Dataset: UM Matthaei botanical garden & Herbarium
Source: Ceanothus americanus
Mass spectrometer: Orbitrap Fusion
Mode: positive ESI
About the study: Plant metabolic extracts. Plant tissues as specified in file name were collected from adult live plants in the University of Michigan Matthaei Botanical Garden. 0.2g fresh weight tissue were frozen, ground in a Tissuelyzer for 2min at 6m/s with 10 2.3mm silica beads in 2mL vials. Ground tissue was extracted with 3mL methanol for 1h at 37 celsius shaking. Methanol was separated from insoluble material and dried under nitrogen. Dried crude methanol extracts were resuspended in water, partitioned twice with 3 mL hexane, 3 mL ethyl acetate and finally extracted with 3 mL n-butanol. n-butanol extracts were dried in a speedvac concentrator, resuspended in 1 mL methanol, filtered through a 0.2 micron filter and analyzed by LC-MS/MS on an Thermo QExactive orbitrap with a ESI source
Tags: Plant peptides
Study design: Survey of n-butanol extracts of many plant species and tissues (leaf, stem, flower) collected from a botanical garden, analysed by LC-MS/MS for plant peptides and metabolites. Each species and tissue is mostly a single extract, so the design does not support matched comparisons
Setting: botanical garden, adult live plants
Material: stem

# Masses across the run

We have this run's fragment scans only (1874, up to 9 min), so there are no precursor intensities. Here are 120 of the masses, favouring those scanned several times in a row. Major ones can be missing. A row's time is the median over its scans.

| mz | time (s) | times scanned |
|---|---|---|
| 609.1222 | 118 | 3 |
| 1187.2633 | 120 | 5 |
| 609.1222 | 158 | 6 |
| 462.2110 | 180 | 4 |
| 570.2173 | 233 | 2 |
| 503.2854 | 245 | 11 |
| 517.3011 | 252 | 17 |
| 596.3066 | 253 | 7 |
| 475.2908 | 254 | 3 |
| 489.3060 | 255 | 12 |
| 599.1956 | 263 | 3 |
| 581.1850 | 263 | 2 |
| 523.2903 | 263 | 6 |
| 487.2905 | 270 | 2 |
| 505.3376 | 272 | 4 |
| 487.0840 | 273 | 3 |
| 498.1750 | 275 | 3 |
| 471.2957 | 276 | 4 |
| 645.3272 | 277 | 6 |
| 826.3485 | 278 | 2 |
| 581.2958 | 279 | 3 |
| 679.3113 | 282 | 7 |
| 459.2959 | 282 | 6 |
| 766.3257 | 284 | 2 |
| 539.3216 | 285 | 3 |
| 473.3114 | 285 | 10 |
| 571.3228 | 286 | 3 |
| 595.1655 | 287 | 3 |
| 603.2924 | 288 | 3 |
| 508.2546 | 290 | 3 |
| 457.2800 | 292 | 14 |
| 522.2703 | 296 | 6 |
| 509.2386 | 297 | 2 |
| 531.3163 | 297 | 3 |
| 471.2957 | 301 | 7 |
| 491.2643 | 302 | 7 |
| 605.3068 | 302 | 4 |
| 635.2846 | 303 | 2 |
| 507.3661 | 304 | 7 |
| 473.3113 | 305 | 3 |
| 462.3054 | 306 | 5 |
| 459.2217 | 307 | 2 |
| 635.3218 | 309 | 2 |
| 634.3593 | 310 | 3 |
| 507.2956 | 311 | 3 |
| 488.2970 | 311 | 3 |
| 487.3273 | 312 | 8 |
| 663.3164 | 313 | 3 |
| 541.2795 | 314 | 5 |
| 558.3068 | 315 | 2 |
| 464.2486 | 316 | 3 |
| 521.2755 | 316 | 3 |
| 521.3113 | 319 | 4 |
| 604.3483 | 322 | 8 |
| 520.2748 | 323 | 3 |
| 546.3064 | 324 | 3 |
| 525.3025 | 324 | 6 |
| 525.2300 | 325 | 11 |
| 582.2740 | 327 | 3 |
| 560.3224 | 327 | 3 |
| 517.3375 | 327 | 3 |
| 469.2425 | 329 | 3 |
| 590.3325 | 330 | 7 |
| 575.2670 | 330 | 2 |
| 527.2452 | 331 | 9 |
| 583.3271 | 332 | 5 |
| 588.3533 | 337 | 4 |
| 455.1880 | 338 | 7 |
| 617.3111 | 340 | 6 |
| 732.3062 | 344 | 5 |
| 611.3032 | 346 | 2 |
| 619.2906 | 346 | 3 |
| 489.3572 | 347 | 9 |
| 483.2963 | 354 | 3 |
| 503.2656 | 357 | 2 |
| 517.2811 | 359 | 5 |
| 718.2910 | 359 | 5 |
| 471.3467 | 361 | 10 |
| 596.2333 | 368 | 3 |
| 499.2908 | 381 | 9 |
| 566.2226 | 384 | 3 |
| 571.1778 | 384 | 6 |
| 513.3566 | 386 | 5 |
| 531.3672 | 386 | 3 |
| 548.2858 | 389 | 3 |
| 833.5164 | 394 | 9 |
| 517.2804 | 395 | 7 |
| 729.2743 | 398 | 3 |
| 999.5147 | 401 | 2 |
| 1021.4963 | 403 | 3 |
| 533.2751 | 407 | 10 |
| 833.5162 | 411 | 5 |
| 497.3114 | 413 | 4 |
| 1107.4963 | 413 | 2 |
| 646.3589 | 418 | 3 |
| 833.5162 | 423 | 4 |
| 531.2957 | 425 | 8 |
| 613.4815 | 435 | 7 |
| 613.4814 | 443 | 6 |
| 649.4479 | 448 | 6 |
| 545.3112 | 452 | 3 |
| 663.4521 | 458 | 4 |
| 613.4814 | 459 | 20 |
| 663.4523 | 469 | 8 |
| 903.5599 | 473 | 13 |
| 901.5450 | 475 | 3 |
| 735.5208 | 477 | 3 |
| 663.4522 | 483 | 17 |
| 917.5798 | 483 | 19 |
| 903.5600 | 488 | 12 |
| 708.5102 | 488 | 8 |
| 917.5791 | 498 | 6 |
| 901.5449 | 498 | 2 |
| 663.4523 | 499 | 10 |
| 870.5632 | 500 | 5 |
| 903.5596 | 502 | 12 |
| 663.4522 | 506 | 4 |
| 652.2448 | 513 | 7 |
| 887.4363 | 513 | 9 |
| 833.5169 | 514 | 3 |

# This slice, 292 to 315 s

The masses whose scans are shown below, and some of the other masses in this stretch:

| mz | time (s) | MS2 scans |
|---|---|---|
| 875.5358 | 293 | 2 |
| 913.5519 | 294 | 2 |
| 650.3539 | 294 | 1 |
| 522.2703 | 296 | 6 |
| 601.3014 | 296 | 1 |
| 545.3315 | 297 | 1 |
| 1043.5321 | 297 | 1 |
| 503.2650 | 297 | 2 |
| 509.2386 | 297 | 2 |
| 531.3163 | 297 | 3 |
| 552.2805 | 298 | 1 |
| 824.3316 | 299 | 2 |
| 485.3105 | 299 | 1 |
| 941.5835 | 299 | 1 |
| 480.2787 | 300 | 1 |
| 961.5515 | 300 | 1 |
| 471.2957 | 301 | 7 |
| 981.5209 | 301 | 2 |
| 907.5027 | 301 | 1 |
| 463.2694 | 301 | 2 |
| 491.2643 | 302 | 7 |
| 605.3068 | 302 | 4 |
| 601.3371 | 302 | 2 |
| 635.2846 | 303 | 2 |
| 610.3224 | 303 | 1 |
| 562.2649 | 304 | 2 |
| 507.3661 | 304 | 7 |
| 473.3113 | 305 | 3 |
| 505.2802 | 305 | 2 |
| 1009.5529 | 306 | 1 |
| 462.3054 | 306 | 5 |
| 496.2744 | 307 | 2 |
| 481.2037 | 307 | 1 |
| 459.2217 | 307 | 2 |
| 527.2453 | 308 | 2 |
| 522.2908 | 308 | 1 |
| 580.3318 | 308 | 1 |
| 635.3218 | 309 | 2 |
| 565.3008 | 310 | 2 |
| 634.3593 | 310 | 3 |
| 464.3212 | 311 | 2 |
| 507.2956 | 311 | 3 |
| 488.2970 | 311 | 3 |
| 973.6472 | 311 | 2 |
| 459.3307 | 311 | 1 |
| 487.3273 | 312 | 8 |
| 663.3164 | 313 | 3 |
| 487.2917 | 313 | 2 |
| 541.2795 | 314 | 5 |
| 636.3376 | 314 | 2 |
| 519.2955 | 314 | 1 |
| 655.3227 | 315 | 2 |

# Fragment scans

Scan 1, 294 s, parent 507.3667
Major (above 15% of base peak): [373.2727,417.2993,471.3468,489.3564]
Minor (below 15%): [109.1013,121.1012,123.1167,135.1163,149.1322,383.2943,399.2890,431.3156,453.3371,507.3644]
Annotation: Ion C30H51O6+, likely [M+H]+ of C30H50O6; structure open. (p = 0.81).
Annotated peaks:
  m/z 507.3644 precursor
  m/z 489.3564 C30H49O5+
  m/z 471.3468 C30H47O4+
  m/z 453.3371 C30H45O3+
  m/z 431.3156 C27H43O4+
  m/z 417.2993 C26H41O4+
  m/z 373.2727 C24H37O3+
  m/z 149.1322 C11H17+
  m/z 135.1163 C10H15+
  m/z 123.1167 C9H15+
  m/z 121.1012 C9H13+
  m/z 109.1013 C8H13+

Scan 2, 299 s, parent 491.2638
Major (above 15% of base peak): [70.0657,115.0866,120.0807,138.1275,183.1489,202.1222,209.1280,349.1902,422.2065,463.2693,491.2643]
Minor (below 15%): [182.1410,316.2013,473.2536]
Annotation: Ion C28H35N4O4+, likely [M+H]+ of C28H34N4O4; structure open. (p = 0.97). Class: Carboxylic acids and derivatives.
Annotated peaks:
  m/z 491.2643 precursor
  m/z 473.2536 C28H33N4O3+
  m/z 463.2693 C27H35N4O3+
  m/z 422.2065 C24H28N3O4+
  m/z 349.1902 C22H25N2O2+
  m/z 316.2013 C18H26N3O2+
  m/z 209.1280 C11H17N2O2+
  m/z 202.1222 C13H16NO+
  m/z 183.1489 C10H19N2O+
  m/z 138.1275 C9H16N+
  m/z 120.0807 C8H10N+
  m/z 115.0866 C5H11N2O+
  m/z 70.0657 C4H8N+
Ranked candidates for C28H34N4O4 [M+H]+:
  CC(C)C1Oc2ccc(cc2)C=CNC(=O)C(Cc2ccccc2)NC(=O)C1NC(=O)C1CCCN1 (in silico) (13%)
  not listed (87%)

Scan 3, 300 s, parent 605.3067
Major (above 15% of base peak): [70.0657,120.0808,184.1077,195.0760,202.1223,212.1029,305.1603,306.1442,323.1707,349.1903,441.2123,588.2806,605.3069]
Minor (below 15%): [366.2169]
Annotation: Mass differences fit NH3 to 588.2806. Fragments with one fitting formula: 120.0808 C8H10N+, 70.0657 C4H8N+.

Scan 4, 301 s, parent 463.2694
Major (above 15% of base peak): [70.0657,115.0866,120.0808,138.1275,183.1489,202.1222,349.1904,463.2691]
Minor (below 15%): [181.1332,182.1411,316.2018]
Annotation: Fragments with one fitting formula: 138.1275 C9H16N+, 120.0808 C8H10N+, 115.0866 C5H11N2O+, 70.0657 C4H8N+. Ranked ion formulas (unconfirmed): C27H35N4O3+, score 0.10.

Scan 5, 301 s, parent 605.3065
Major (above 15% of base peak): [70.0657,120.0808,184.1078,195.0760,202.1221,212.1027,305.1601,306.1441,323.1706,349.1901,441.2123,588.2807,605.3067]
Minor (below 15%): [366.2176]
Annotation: Mass differences fit NH3 to 588.2807. Fragments with one fitting formula: 120.0808 C8H10N+, 70.0657 C4H8N+.

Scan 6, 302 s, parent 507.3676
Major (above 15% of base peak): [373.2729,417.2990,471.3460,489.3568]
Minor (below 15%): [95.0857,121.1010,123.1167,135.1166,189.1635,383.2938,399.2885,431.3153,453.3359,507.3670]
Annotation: Ion C30H51O6+, likely [M+H]+ of C30H50O6; structure open. (p = 0.81).
Annotated peaks:
  m/z 507.3670 precursor
  m/z 489.3568 C30H49O5+
  m/z 471.3460 C30H47O4+
  m/z 453.3359 C30H45O3+
  m/z 431.3153 C27H43O4+
  m/z 417.2990 C26H41O4+
  m/z 373.2729 C24H37O3+
  m/z 189.1635 C14H21+
  m/z 135.1166 C10H15+
  m/z 123.1167 C9H15+
  m/z 121.1010 C9H13+
  m/z 95.0857 C7H11+

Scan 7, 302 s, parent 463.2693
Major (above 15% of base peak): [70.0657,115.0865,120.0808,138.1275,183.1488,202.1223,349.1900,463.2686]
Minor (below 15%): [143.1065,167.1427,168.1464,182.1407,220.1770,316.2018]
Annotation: Fragments with one fitting formula: 138.1275 C9H16N+, 120.0808 C8H10N+, 115.0865 C5H11N2O+, 70.0657 C4H8N+.

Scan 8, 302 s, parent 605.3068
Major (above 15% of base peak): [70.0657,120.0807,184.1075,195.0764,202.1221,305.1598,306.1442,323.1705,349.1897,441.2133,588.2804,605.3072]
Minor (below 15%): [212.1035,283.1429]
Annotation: Mass differences fit NH3 to 588.2804. Fragments with one fitting formula: 120.0807 C8H10N+, 70.0657 C4H8N+.

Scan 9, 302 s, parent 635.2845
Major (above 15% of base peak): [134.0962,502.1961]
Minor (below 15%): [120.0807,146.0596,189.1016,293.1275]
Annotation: Ion C37H39N4O6+, likely [M+H]+ of C37H38N4O6; structure open. (p = 0.96). Class: Carboxylic acids and derivatives.
Annotated peaks:
  m/z 502.1961 C28H28N3O6+
  m/z 293.1275 C18H17N2O2+
  m/z 189.1016 C11H13N2O+
  m/z 146.0596 C9H8NO+
  m/z 134.0962 C9H12N+
  m/z 120.0807 C8H10N+
Ranked candidates for C37H38N4O6 [M+H]+:
  CNC(Cc1ccccc1)C(=O)NC1C(O)=NC(Cc2ccccc2)C(O)=NC(C(=O)O)Cc2ccc(cc2)OC1c1ccccc1 (in silico) (14%)
  not listed (86%)

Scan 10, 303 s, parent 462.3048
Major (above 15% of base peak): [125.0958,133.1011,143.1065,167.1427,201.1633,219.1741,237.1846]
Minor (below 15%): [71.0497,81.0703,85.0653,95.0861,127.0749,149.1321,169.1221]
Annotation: Ion C23H44NO8+, likely [M+NH4]+ of C23H40O8; structure open. (p = 0.80).
Annotated peaks:
  m/z 237.1846 C15H25O2+
  m/z 219.1741 C15H23O+
  m/z 201.1633 C15H21+
  m/z 169.1221 C10H17O2+
  m/z 167.1427 C11H19O+
  m/z 149.1321 C11H17+
  m/z 143.1065 C8H15O2+
  m/z 133.1011 C10H13+
  m/z 127.0749 C7H11O2+
  m/z 125.0958 C8H13O+
  m/z 95.0861 C7H11+
  m/z 85.0653 C5H9O+
  m/z 81.0703 C6H9+
  m/z 71.0497 C4H7O+

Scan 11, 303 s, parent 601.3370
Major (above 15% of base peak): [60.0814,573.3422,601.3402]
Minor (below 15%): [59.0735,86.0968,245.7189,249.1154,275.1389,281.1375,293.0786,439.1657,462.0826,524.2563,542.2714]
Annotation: Mass differences fit CO to 573.3422. Fragments with one fitting formula: 86.0968 C5H12N+, 60.0814 C3H10N+.

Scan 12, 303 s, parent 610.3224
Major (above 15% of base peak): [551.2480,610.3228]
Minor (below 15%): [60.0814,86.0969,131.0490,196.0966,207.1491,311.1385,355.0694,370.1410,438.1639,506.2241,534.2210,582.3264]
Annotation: Mass differences fit CO to 582.3264, C3H9N to 551.2480. Fragments with one fitting formula: 86.0969 C5H12N+, 60.0814 C3H10N+.

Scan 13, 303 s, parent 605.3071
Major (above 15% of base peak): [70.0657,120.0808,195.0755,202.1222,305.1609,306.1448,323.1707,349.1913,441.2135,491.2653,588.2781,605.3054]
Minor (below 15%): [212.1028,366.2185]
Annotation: Fragments with one fitting formula: 120.0808 C8H10N+, 70.0657 C4H8N+.

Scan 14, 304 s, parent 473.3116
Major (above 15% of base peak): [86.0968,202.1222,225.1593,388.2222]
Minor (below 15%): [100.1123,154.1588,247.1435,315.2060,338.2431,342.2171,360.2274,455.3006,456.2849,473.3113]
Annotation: Ion C26H41N4O4+, likely [M+H]+ of C26H40N4O4; structure open. (p = 0.97).
Annotated peaks:
  m/z 473.3113 precursor
  m/z 456.2849 C26H38N3O4+
  m/z 455.3006 C26H39N4O3+
  m/z 388.2222 C21H30N3O4+
  m/z 360.2274 C20H30N3O3+
  m/z 342.2171 C20H28N3O2+
  m/z 338.2431 C18H32N3O3+
  m/z 315.2060 C19H27N2O2+
  m/z 247.1435 C14H19N2O2+
  m/z 225.1593 C12H21N2O2+
  m/z 202.1222 C13H16NO+
  m/z 154.1588 C10H20N+
  m/z 100.1123 C6H14N+
  m/z 86.0968 C5H12N+

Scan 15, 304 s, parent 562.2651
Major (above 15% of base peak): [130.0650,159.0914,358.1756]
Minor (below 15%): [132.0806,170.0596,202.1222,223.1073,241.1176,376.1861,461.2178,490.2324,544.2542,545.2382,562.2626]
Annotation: Best ion formula, uncertain: C30H36N5O6+. (p = 0.79). Class: Carboxylic acids and derivatives.
Annotated peaks:
  m/z 562.2626 precursor
  m/z 545.2382 C30H33N4O6+
  m/z 544.2542 C30H34N5O5+
  m/z 490.2324 C28H32N3O5+
  m/z 461.2178 C26H29N4O4+
  m/z 376.1861 C19H26N3O5+
  m/z 358.1756 C19H24N3O4+
  m/z 241.1176 C11H17N2O4+
  m/z 223.1073 C11H15N2O3+
  m/z 202.1222 C13H16NO+
  m/z 170.0596 C11H8NO+
  m/z 159.0914 C10H11N2+
  m/z 132.0806 C9H10N+
  m/z 130.0650 C9H8N+

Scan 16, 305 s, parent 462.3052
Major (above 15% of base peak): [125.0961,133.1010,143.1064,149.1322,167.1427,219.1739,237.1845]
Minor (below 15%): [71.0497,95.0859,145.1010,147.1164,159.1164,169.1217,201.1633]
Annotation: Ion C23H44NO8+, likely [M+NH4]+ of C23H40O8; structure open. (p = 0.81).
Annotated peaks:
  m/z 237.1845 C15H25O2+
  m/z 219.1739 C15H23O+
  m/z 201.1633 C15H21+
  m/z 169.1217 C10H17O2+
  m/z 167.1427 C11H19O+
  m/z 159.1164 C12H15+
  m/z 149.1322 C11H17+
  m/z 147.1164 C11H15+
  m/z 145.1010 C11H13+
  m/z 143.1064 C8H15O2+
  m/z 133.1010 C10H13+
  m/z 125.0961 C8H13O+
  m/z 95.0859 C7H11+
  m/z 71.0497 C4H7O+

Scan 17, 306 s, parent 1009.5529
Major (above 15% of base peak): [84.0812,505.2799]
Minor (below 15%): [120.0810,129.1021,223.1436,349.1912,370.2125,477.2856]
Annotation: Ion C58H73N8O8+, likely [2M+H]+ of C29H36N4O4; structure open. This ion alone may not settle the call. (p = 0.75).
Annotated peaks:
  m/z 370.2125 C21H28N3O3+
  m/z 349.1912 C22H25N2O2+
  m/z 223.1436 C12H19N2O2+
  m/z 129.1021 C6H13N2O+
  m/z 120.0810 C8H10N+
  m/z 84.0812 C5H10N+

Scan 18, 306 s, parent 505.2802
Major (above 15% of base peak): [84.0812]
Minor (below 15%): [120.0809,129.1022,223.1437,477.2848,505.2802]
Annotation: Appears at about the same time as scan 17, and together they fit one molecule, C29H36N4O4, as [2M+H]+ there and [M+H]+ here. Tentatively Ceanothine B, CC(C)C1Oc2ccc(cc2)C=CNC(=O)C(Cc2ccccc2)NC(=O)C1NC(=O)C1CCCN1C or a related isomer (C29H36N4O4, [M+H]+). (p = 0.50).
Annotated peaks:
  m/z 505.2802 precursor
  m/z 477.2848 C28H37N4O3+
  m/z 223.1437 C12H19N2O2+
  m/z 129.1022 C6H13N2O+
  m/z 120.0809 C8H10N+
  m/z 84.0812 C5H10N+

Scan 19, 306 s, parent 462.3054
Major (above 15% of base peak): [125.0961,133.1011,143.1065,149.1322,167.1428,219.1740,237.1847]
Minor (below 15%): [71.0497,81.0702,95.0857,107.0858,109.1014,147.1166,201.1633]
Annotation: Ion C23H44NO8+, likely [M+NH4]+ of C23H40O8; structure open. (p = 0.81).
Annotated peaks:
  m/z 237.1847 C15H25O2+
  m/z 219.1740 C15H23O+
  m/z 201.1633 C15H21+
  m/z 167.1428 C11H19O+
  m/z 149.1322 C11H17+
  m/z 147.1166 C11H15+
  m/z 143.1065 C8H15O2+
  m/z 133.1011 C10H13+
  m/z 125.0961 C8H13O+
  m/z 109.1014 C8H13+
  m/z 107.0858 C8H11+
  m/z 95.0857 C7H11+
  m/z 81.0702 C6H9+
  m/z 71.0497 C4H7O+

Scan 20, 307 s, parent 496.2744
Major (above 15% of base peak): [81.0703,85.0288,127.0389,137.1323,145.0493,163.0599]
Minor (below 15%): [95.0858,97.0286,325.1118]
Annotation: Tentatively Jasminoside N, CC(C)=CCCC(C)=CCOC1OC(COC2OC(CO)C(O)C(O)C2O)C(O)C(O)C1O or a related isomer (C22H38O11, [M+NH4]+). (p = 0.51). Class: Prenol lipids.
Annotated peaks:
  m/z 325.1118 C12H21O10+
  m/z 163.0599 C6H11O5+
  m/z 145.0493 C6H9O4+
  m/z 137.1323 C10H17+
  m/z 127.0389 C6H7O3+
  m/z 97.0286 C5H5O2+
  m/z 95.0858 C7H11+
  m/z 85.0288 C4H5O2+
  m/z 81.0703 C6H9+
Ranked candidates for C22H38O11 [M+NH4]+:
  Jasminoside N, CC(C)=CCCC(C)=CCOC1OC(COC2OC(CO)C(O)C(O)C2O)C(O)C(O)C1O (12%)
  C=CC(C)(CCC=C(C)C)OC1OC(CO)C(OC2OC(CO)C(O)C(O)C2O)C(O)C1O (9%)
  CC(C)=CCCC(C)=CCOC1OC(CO)C(OC2OC(CO)C(O)C(O)C2O)C(O)C1O (6%)
  C=CC(C)(CCC=C(C)C)OC1OC(COC2OC(CO)C(O)C(O)C2O)C(O)C(O)C1O (in silico) (3%)
  not listed (70%)

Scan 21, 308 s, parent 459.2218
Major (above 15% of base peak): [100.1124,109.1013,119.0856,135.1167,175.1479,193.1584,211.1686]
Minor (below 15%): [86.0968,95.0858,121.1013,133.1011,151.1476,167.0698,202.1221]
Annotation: Mass differences fit C12H20O10 to 135.1167. Fragments with one fitting formula: 151.1476 C11H19+, 135.1167 C10H15+, 133.1011 C10H13+, 121.1013 C9H13+, 119.0856 C9H11+, 109.1013 C8H13+, 100.1124 C6H14N+, 95.0858 C7H11+, 86.0968 C5H12N+.

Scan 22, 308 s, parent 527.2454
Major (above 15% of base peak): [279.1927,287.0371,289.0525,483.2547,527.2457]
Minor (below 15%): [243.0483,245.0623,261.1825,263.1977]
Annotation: Ion C24H40NaO11+, likely [M+Na]+ of C24H40O11; structure open. (p = 0.89).
Annotated peaks:
  m/z 527.2457 precursor
  m/z 483.2547 C23H40NaO9+
  m/z 289.0525 C9H14NaO9+
  m/z 287.0371 C9H12NaO9+
  m/z 279.1927 C15H28NaO3+
  m/z 263.1977 C15H28NaO2+
  m/z 261.1825 C15H26NaO2+
  m/z 245.0623 C8H14NaO7+
  m/z 243.0483 C8H12NaO7+

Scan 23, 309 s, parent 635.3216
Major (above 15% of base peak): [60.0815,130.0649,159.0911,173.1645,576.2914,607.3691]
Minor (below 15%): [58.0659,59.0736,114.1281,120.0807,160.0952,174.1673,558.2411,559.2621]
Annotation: Fragments with one fitting formula: 159.0911 C10H11N2+, 130.0649 C9H8N+, 120.0807 C8H10N+, 114.1281 C7H16N+, 60.0815 C3H10N+, 58.0659 C3H8N+.

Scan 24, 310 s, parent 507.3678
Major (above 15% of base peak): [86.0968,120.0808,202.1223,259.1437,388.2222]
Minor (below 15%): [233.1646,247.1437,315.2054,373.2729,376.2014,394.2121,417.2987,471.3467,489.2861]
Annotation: Fragments with one fitting formula: 120.0808 C8H10N+, 86.0968 C5H12N+.

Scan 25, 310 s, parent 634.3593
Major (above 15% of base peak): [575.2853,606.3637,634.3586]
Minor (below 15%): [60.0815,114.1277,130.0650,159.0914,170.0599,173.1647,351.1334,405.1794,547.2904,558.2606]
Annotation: Best ion formula, uncertain: C35H48N5O6+. (p = 0.85). Class: Carboxylic acids and derivatives.
Annotated peaks:
  m/z 634.3586 precursor
  m/z 606.3637 C34H48N5O5+
  m/z 575.2853 C32H39N4O6+
  m/z 547.2904 C31H39N4O5+
  m/z 351.1334 C20H19N2O4+
  m/z 173.1647 C9H21N2O+
  m/z 170.0599 C11H8NO+
  m/z 159.0914 C10H11N2+
  m/z 130.0650 C9H8N+
  m/z 114.1277 C7H16N+
  m/z 60.0815 C3H10N+

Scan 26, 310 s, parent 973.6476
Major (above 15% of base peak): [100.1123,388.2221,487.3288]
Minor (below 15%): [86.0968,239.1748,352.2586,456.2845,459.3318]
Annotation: Ion C54H85N8O8+, likely [2M+H]+ of C27H42N4O4; structure open. This ion alone may not settle the call. (p = 0.88).
Annotated peaks:
  m/z 239.1748 C13H23N2O2+
  m/z 100.1123 C6H14N+
  m/z 86.0968 C5H12N+

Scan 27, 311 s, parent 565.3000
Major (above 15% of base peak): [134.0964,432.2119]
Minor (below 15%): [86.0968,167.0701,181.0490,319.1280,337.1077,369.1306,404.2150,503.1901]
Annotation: Fragments with one fitting formula: 134.0964 C9H12N+, 86.0968 C5H12N+.

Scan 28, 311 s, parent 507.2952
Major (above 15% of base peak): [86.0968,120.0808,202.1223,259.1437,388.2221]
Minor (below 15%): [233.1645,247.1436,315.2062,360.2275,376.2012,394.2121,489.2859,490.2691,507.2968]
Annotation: Ion C29H39N4O4+, likely [M+H]+ of C29H38N4O4; structure open. (p = 0.98). Class: Carboxylic acids and derivatives.
Annotated peaks:
  m/z 507.2968 precursor
  m/z 490.2691 C29H36N3O4+
  m/z 489.2859 C29H37N4O3+
  m/z 394.2121 C23H28N3O3+
  m/z 388.2221 C21H30N3O4+
  m/z 376.2012 C23H26N3O2+
  m/z 360.2275 C20H30N3O3+
  m/z 315.2062 C19H27N2O2+
  m/z 259.1437 C15H19N2O2+
  m/z 247.1436 C14H19N2O2+
  m/z 233.1645 C14H21N2O+
  m/z 202.1223 C13H16NO+
  m/z 120.0808 C8H10N+
  m/z 86.0968 C5H12N+
Ranked candidates:
  CCC(C)C1NC(=O)C(NC(=O)C(N)Cc2ccccc2)C(C(C)C)Oc2ccc(cc2)C=CNC1=O as [M+H]+ (in silico) (6%)
  CC(C)CC1NC(=O)C(NC(=O)C(N)Cc2ccccc2)C(C(C)C)Oc2ccc(cc2)C(O)CNC1=O as [M+H-H2O]+ (4%)
  not listed (90%)

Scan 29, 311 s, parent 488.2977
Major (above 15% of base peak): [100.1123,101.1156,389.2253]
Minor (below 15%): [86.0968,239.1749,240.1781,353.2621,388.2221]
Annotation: Fragments with one fitting formula: 100.1123 C6H14N+, 86.0968 C5H12N+.

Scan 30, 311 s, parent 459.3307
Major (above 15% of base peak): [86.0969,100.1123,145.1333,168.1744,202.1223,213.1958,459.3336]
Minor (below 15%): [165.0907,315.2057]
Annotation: Fragments with one fitting formula: 168.1744 C11H22N+, 100.1123 C6H14N+, 86.0969 C5H12N+.

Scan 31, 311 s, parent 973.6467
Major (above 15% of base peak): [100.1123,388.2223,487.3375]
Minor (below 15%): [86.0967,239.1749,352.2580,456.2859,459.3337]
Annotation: Ion C54H85N8O8+, likely [2M+H]+ of C27H42N4O4; structure open. This ion alone may not settle the call. (p = 0.86).
Annotated peaks:
  m/z 388.2223 C21H30N3O4+
  m/z 239.1749 C13H23N2O2+
  m/z 100.1123 C6H14N+
  m/z 86.0967 C5H12N+

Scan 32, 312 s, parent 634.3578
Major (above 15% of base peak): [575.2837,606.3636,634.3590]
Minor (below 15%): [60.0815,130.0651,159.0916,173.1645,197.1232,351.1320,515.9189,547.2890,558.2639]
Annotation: Best ion formula, uncertain: C35H48N5O6+. (p = 0.85). Class: Carboxylic acids and derivatives.
Annotated peaks:
  m/z 634.3590 precursor
  m/z 606.3636 C34H48N5O5+
  m/z 351.1320 C15H19N4O6+
  m/z 173.1645 C9H21N2O+
  m/z 159.0916 C10H11N2+
  m/z 130.0651 C9H8N+
  m/z 60.0815 C3H10N+

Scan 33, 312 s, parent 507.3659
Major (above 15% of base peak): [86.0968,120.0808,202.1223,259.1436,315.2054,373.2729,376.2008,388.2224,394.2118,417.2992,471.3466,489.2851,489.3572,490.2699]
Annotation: Mass differences fit H2O to 489.3572, 2 H2O to 471.3466. Fragments with one fitting formula: 120.0808 C8H10N+, 86.0968 C5H12N+.

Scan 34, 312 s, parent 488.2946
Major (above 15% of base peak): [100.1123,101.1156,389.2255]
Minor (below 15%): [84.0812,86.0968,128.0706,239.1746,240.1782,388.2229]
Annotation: Fragments with one fitting formula: 100.1123 C6H14N+, 86.0968 C5H12N+, 84.0812 C5H10N+.

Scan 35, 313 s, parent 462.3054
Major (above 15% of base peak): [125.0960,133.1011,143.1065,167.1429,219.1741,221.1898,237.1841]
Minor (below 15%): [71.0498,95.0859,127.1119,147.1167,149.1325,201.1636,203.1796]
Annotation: Ion C23H44NO8+, likely [M+NH4]+ of C23H40O8; structure open. (p = 0.80).
Annotated peaks:
  m/z 237.1841 C15H25O2+
  m/z 221.1898 C15H25O+
  m/z 219.1741 C15H23O+
  m/z 203.1796 C15H23+
  m/z 201.1636 C15H21+
  m/z 167.1429 C11H19O+
  m/z 149.1325 C11H17+
  m/z 147.1167 C11H15+
  m/z 143.1065 C8H15O2+
  m/z 133.1011 C10H13+
  m/z 127.1119 C8H15O+
  m/z 125.0960 C8H13O+
  m/z 95.0859 C7H11+
  m/z 71.0498 C4H7O+

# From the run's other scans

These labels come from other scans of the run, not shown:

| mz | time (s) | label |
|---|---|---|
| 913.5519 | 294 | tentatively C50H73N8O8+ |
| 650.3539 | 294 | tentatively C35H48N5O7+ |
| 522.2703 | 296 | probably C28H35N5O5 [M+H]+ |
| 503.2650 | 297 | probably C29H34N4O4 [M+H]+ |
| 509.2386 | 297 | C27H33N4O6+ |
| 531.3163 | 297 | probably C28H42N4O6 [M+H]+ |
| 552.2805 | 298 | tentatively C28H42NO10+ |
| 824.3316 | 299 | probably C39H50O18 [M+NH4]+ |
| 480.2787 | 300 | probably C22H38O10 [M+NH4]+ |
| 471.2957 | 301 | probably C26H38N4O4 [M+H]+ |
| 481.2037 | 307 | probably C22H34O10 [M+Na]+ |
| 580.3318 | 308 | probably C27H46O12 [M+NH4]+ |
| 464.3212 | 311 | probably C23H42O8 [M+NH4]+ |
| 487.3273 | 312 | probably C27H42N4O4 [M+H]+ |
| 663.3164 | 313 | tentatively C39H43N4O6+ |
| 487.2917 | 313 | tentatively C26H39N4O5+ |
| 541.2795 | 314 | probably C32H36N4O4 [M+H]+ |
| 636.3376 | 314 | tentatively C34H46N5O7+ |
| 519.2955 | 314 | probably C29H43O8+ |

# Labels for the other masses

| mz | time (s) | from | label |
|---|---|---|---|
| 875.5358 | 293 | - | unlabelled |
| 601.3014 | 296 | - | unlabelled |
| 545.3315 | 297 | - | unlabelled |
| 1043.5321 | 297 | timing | probably [2M+H]+ of the molecule that gives 522.2703 (C28H35N5O5) |
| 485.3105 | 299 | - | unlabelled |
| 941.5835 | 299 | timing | probably [2M+H]+ of the molecule that gives 471.2957 (C26H38N4O4) |
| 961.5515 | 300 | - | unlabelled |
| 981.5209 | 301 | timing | probably [2M+H]+ of the molecule that gives 491.2643 (C28H34N4O4) |
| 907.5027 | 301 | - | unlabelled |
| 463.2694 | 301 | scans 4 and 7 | unlabelled |
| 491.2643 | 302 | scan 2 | probably C28H34N4O4 [M+H]+ |
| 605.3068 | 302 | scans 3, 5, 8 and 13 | unlabelled |
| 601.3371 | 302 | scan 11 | unlabelled |
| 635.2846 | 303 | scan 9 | probably C37H38N4O6 [M+H]+ |
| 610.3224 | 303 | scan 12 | unlabelled |
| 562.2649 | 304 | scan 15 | tentatively C30H36N5O6+ |
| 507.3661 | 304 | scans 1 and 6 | probably C30H50O6 [M+H]+ |
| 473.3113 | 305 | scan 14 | probably C26H40N4O4 [M+H]+ |
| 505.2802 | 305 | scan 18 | tentatively Ceanothine B or an isomer, C29H36N4O4 [M+H]+ |
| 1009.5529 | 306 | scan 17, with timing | probably [2M+H]+ of the molecule that gives 505.2802 (tentatively Ceanothine B or an isomer) |
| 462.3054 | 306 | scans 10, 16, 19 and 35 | probably C23H40O8 [M+NH4]+ |
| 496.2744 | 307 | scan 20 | tentatively Jasminoside N or an isomer, C22H38O11 [M+NH4]+ |
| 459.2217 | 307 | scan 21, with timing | probably [M+H]+ of the molecule that gives 481.2037 (C22H34O10) |
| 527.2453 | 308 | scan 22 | probably C24H40O11 [M+Na]+ |
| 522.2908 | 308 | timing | probably [M+NH4]+ of the molecule that gives 527.2453 (C24H40O11) |
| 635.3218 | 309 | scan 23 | unlabelled |
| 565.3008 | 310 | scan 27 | unlabelled |
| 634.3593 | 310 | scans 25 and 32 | tentatively C35H48N5O6+ |
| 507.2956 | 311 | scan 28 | probably C29H38N4O4 [M+H]+ |
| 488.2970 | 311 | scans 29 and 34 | unlabelled |
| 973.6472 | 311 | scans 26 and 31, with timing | probably [2M+H]+ of the molecule that gives 487.3273 (C27H42N4O4) |
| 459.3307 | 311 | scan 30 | unlabelled |
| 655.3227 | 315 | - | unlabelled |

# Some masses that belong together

- At 296 s, 2 masses probably come from one molecule, C28H35N5O5: 522.2703 [M+H]+ and 1043.5321 [2M+H]+.
- At 301 s, 2 masses probably come from one molecule, C26H38N4O4: 471.2957 [M+H]+ and 941.5835 [2M+H]+.
- At 302 s, 2 masses probably come from one molecule, C28H34N4O4: 491.2643 [M+H]+ and 981.5209 [2M+H]+.
- At 305 s, 2 masses probably come from one molecule, tentatively Ceanothine B or an isomer (C29H36N4O4): 505.2802 [M+H]+ and 1009.5529 [2M+H]+.
- At 307 s, 2 masses probably come from one molecule, C22H34O10: 481.2037 [M+Na]+ and 459.2217 [M+H]+.
- At 308 s, 2 masses probably come from one molecule, C24H40O11: 527.2453 [M+Na]+ and 522.2908 [M+NH4]+.
- At 312 s, 2 masses probably come from one molecule, C27H42N4O4: 487.3273 [M+H]+ and 973.6472 [2M+H]+.